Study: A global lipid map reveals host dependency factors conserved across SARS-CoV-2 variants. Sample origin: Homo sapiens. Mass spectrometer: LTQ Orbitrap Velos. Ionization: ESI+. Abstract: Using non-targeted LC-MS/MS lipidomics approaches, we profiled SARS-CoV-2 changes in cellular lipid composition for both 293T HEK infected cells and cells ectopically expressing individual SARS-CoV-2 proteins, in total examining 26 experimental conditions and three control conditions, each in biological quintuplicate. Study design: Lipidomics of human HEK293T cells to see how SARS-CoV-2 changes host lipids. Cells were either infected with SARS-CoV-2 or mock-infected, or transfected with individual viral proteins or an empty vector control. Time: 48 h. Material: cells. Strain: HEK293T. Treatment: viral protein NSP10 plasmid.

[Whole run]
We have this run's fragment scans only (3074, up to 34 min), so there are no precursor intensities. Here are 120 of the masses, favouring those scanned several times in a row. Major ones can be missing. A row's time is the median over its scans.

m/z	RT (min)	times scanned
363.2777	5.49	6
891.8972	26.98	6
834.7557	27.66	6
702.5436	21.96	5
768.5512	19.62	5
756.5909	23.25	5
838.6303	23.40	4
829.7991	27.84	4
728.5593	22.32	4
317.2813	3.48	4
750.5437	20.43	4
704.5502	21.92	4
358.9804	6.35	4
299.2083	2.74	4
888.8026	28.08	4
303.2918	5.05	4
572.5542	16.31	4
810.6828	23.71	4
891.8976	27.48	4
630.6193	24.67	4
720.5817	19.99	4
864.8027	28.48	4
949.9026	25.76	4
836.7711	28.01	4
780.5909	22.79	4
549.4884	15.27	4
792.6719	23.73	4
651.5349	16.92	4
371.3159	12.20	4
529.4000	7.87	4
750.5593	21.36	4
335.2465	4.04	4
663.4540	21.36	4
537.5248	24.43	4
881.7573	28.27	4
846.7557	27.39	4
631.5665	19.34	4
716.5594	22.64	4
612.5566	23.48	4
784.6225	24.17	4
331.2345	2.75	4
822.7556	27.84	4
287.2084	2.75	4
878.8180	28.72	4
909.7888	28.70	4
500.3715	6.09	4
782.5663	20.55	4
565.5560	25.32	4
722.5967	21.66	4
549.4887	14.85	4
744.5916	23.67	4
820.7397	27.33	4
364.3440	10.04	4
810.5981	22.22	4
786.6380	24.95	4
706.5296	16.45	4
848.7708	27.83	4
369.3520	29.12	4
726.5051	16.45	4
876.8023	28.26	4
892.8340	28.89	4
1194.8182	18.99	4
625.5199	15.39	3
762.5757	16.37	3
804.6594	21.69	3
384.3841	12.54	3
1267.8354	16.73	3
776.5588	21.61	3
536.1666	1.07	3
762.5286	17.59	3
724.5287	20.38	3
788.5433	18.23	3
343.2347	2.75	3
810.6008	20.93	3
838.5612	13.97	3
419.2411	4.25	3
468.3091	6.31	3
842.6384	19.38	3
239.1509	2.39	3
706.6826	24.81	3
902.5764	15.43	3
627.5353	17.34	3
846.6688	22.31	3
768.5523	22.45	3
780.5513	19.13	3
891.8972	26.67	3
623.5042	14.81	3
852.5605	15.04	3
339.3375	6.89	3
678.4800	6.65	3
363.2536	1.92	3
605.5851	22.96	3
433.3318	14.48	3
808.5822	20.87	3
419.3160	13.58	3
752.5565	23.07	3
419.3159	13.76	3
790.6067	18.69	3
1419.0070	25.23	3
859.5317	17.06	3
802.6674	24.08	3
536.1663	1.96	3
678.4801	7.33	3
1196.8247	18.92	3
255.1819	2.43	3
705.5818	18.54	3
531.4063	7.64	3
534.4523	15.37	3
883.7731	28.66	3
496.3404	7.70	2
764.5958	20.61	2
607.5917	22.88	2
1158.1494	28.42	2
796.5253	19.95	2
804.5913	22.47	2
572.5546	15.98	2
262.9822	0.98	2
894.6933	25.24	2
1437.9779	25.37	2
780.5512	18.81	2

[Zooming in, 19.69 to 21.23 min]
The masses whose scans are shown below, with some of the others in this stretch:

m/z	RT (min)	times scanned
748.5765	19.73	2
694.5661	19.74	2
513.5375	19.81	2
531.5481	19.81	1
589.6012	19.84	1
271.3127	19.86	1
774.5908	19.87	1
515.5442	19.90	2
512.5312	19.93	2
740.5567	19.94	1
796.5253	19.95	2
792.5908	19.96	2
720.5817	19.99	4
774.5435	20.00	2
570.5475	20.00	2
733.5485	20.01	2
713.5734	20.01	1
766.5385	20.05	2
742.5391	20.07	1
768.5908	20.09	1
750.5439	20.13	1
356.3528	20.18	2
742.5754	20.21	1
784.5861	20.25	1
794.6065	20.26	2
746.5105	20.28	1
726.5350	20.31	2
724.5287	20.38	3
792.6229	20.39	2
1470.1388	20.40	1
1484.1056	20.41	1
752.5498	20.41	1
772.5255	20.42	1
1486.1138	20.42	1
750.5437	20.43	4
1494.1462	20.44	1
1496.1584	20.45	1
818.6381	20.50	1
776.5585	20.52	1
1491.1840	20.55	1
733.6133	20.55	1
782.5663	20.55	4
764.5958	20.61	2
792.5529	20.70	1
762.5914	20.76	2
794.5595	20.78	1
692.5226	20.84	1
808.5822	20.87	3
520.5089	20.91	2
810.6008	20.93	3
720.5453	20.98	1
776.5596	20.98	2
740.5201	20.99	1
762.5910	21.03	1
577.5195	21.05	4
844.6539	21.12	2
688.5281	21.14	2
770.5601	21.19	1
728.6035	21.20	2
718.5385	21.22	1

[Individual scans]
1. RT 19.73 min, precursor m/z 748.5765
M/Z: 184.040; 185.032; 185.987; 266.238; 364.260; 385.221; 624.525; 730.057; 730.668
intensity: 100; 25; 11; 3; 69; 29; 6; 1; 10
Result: Tentative formulas, best first: C41H84NO6P2+ 0.53. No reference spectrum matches.

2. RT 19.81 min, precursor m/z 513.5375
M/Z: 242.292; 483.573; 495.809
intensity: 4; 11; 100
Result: Reads as inorganic or metal-containing ion. A better scan would help confirm this. Confidence 0.78.

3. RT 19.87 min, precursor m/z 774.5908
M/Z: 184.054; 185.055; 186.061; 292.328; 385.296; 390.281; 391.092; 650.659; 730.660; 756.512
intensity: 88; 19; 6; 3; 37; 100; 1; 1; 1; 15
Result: Tentative composition C46H80NO8+.
Annotated peaks:
  385.296: C22H41O5+
  390.281: C27H36NO+

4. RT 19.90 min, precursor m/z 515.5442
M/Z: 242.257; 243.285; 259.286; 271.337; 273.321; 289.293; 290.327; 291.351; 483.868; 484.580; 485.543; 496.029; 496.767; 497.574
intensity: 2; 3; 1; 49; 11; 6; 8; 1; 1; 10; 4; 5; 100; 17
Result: Reads as inorganic or metal-containing ion. A better scan would help confirm this. Confidence 0.78.

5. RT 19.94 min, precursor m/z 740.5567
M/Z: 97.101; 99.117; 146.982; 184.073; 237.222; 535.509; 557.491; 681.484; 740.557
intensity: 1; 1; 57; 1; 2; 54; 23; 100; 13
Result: A weak lead: PC O-32:1, C40H80NO7P, [M+Na]+. Confidence 0.55.
Annotated peaks:
  146.982: C2H5NaO4P+
  535.509: C35H67O3+
  557.491: C35H66NaO3+
  681.484: C37H71NaO7P+
  740.557: precursor

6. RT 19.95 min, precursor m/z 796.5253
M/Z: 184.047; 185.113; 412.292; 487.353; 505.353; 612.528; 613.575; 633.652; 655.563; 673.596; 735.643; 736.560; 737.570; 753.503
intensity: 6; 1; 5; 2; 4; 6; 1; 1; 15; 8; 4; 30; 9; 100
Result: Composition C45H76NNaO7P+; not identified further. A better scan would help confirm this.

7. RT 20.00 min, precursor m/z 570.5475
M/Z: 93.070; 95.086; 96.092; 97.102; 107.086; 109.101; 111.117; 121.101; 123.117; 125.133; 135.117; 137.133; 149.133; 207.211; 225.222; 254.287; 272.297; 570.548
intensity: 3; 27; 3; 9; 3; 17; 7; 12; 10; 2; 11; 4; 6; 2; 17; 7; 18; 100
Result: Small ions: 149.133 C11H17+, 137.133 C10H17+, 135.117 C10H15+, 125.133 C9H17+, 123.117 C9H15+, 121.101 C9H13+, 111.117 C8H15+, 109.101 C8H13+, 107.086 C8H11+, 97.102 C7H13+, 95.086 C7H11+, 93.070 C7H9+. No confident formula. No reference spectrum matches.

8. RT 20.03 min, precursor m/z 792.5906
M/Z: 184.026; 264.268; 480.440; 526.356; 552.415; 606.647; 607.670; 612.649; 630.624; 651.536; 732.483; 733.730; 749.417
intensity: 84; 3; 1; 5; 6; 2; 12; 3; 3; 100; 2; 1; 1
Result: A weak lead: PC 38:4, C46H84NO8P, [M+H-H2O]+. Confidence 0.57.
Annotated peaks:
  651.536: C43H71O4+

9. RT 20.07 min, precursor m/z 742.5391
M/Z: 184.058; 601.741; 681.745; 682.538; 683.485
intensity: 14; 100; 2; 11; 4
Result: Tentative composition C41H77NO8P+. Some main peaks are unassigned, so the spectrum may be mixed.

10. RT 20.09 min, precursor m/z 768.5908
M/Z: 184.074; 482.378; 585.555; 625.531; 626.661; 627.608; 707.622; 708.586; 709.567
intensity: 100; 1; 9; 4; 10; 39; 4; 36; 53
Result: Level 3: PC O-36:4 | C44H82NO7P | [M+H]+.
Annotated peaks:
  184.074: C5H15NO4P+
  627.608: C43H79O2+

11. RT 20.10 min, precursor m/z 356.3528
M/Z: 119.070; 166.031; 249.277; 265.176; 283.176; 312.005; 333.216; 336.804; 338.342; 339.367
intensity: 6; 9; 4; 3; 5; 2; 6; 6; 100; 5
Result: Composition C22H46NO2+; not identified further. Confidence 0.98.
Annotated peaks:
  338.342: C22H44NO+

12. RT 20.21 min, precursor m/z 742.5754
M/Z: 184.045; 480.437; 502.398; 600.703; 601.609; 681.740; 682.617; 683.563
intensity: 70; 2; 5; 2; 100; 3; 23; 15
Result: Tentative composition C42H81NO7P+. A better scan would help confirm this.

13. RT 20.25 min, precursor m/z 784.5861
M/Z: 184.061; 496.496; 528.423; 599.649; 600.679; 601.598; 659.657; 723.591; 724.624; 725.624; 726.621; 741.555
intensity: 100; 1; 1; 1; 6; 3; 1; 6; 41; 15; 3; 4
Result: A weak lead: PC 36:3, C44H82NO8P, [M+H]+. Confidence 0.67.
Annotated peaks:
  184.061: C8H10NO4+

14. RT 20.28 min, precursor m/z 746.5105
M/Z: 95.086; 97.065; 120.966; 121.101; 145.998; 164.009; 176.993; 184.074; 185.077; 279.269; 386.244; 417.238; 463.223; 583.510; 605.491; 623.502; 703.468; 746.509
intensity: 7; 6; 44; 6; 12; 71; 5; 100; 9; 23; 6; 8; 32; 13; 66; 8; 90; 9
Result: Tentative composition C41H74NNaO7P+. Confidence 0.71. Class: Glycerophospholipids. A better scan would help confirm this.
Annotated peaks:
  95.086: C7H11+
  97.065: C6H9O+
  121.101: C9H13+
  145.998: C2H6NNaO3P+
  164.009: C2H8NNaO4P+
  176.993: C3H7NaO5P+
  279.269: C19H35O+
  386.244: C18H38NNaO4P+
  417.238: C19H39NaO6P+
  463.223: C23H37NaO6P+
  583.510: C39H67O3+
  703.468: C39H69NaO7P+
  746.509: precursor

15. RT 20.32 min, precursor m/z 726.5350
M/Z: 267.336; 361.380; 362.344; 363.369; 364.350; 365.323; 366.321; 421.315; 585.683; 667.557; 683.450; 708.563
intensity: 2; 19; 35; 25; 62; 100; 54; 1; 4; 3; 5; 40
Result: Tentative composition C41H75NO7P+. What was isolated is the M+2 isotope of that ion.

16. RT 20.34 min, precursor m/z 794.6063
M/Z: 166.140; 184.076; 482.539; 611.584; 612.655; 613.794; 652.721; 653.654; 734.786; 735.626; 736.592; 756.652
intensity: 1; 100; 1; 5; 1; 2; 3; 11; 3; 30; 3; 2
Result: Ion C46H85NO7P+, likely [M+H]+ of C46H84NO7P; structure open. Confidence 1.00. Class: Glycerophospholipids.
Annotated peaks:
  184.076: C12H10NO+

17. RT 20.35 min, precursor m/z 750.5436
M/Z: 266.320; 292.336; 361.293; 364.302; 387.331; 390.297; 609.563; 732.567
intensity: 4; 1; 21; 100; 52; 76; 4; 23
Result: Composition C43H77NO7P+; not identified further. A better scan would help confirm this.

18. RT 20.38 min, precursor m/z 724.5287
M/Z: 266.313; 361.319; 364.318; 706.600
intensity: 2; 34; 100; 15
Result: Tentative composition C41H75NO7P+. A better scan would help confirm this.

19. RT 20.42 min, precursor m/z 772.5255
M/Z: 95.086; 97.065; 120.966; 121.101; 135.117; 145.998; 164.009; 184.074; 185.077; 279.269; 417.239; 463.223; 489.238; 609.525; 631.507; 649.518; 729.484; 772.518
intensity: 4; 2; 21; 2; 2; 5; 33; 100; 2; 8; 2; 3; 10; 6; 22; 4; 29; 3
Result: Tentative composition C43H76NNaO7P+. Confidence 0.76. Class: Glycerophospholipids.
Annotated peaks:
  145.998: C2H6NNaO3P+
  164.009: C2H8NNaO4P+
  279.269: C19H35O+
  489.238: C25H39NaO6P+
  609.525: C41H69O3+
  729.484: C41H71NaO7P+
  772.518: precursor

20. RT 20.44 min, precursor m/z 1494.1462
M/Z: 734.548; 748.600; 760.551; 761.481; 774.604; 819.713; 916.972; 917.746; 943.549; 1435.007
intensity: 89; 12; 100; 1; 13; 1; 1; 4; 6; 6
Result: Tentative composition C80H164N2NaO16P2+. This ion alone may not settle the call. Some main peaks are unassigned, so the spectrum may be mixed.

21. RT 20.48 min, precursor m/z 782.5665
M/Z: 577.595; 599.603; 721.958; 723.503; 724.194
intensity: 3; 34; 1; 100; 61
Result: Tentative composition C42H82NNaO8P+. Some main peaks are unassigned, so the spectrum may be mixed.

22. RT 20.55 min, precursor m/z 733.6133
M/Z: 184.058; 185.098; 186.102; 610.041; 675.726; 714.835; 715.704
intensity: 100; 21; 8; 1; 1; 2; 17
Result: Tentative composition C41H84N2O6P+. What was isolated is the M+2 isotope of that ion.

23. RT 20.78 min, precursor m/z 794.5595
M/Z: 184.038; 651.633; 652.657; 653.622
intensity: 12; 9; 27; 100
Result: Tentative composition C45H79NO8P+. What was isolated is the M+2 isotope of that ion.

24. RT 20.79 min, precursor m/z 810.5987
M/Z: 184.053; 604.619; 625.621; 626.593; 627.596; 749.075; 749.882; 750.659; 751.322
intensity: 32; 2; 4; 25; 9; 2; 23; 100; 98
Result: Tentative composition C46H85NO8P+. A better scan would help confirm this. Some main peaks are unassigned, so the spectrum may be mixed.

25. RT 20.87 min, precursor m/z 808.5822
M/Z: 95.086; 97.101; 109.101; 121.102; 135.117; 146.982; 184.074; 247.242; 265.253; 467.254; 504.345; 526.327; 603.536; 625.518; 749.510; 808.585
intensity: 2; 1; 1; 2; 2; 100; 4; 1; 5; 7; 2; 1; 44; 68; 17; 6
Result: A weak lead: PC 36:2, C44H84NO8P, [M+Na]+. A better scan would help confirm this. Confidence 0.66.
Annotated peaks:
  146.982: C2H5NaO4P+
  265.253: C18H33O+
  467.254: C23H41NaO6P+
  603.536: C39H71O4+
  749.510: C41H75NaO8P+
  808.585: precursor

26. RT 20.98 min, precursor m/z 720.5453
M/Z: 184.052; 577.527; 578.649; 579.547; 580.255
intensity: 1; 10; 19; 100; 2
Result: Tentative composition C39H77NO8P+. What was isolated is the M+2 isotope of that ion.

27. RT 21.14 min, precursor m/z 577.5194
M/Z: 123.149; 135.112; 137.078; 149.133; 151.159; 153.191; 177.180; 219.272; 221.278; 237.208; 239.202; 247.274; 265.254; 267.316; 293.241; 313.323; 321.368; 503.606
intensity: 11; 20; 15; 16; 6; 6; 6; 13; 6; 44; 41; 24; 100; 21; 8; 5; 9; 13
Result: Tentative composition C37H69O4+.

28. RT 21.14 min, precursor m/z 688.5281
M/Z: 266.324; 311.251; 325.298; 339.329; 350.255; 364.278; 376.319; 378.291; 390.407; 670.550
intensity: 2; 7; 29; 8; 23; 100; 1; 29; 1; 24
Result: Ion C38H75NO7P+, likely [M+H]+ of C38H74NO7P; structure open. Confidence 0.93. Class: Glycerophospholipids. A better scan would help confirm this.

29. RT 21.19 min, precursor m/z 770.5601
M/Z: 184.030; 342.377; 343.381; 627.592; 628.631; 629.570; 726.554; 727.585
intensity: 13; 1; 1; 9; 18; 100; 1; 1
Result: Tentative composition C43H79NO8P+. What was isolated is the M+2 isotope of that ion.

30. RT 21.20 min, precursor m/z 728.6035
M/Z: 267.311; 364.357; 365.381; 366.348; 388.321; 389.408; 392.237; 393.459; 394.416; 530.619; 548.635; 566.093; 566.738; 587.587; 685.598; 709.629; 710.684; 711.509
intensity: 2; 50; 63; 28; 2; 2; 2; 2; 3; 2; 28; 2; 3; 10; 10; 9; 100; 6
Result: Tentative composition C42H82NO8+. A better scan would help confirm this.

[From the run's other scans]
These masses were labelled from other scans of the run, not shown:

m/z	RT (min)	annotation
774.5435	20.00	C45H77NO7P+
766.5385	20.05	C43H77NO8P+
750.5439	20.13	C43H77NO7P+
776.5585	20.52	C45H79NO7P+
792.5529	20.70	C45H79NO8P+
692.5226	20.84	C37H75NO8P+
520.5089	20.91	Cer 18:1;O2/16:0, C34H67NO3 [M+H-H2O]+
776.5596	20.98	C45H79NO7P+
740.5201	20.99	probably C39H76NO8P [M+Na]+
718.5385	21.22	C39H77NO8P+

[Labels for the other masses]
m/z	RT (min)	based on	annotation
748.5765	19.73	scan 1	no label
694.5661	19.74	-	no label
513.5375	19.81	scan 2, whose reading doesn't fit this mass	no label
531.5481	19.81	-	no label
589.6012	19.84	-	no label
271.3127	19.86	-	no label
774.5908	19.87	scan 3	tentatively C46H80NO8+
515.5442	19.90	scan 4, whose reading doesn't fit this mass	no label
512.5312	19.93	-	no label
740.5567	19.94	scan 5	tentatively PC O-32:1, C40H80NO7P [M+Na]+
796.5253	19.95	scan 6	probably C45H76NNaO7P+
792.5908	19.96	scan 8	tentatively PC 38:4, C46H84NO8P [M+H-H2O]+
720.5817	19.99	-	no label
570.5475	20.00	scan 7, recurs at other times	no label (perhaps background, or a peak's tail)
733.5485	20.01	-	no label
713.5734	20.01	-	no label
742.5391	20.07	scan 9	tentatively C41H77NO8P+ (the spectrum may be mixed)
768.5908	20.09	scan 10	PC O-36:4, C44H82NO7P [M+H]+
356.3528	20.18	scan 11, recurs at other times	C22H46NO2+ (perhaps background, or a peak's tail)
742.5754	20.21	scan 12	tentatively C42H81NO7P+
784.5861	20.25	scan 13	tentatively PC 36:3, C44H82NO8P [M+H]+
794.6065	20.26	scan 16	probably C46H84NO7P [M+H]+
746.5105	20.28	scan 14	tentatively C41H74NNaO7P+
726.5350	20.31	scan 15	perhaps an isotope peak of C41H75NO7P+
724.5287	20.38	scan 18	tentatively C41H75NO7P+
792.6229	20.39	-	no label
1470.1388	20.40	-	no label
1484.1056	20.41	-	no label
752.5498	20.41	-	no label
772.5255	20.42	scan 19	tentatively C43H76NNaO7P+
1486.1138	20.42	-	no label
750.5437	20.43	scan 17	probably C43H77NO7P+
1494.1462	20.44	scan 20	tentatively C80H164N2NaO16P2+ (the spectrum may be mixed)
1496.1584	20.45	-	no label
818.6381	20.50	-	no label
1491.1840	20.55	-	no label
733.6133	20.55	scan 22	perhaps an isotope peak of C41H84N2O6P+
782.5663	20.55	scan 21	tentatively C42H82NNaO8P+ (the spectrum may be mixed)
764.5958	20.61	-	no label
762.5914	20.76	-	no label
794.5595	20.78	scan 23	perhaps an isotope peak of C45H79NO8P+
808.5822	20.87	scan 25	tentatively PC 36:2, C44H84NO8P [M+Na]+
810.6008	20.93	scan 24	tentatively C46H85NO8P+ (the spectrum may be mixed)
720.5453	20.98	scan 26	perhaps an isotope peak of C39H77NO8P+
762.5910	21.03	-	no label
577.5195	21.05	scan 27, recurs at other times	tentatively C37H69O4+ (perhaps background, or a peak's tail)
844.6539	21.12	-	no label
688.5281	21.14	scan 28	probably C38H74NO7P [M+H]+
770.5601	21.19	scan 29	perhaps an isotope peak of C43H79NO8P+
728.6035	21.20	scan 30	tentatively C42H82NO8+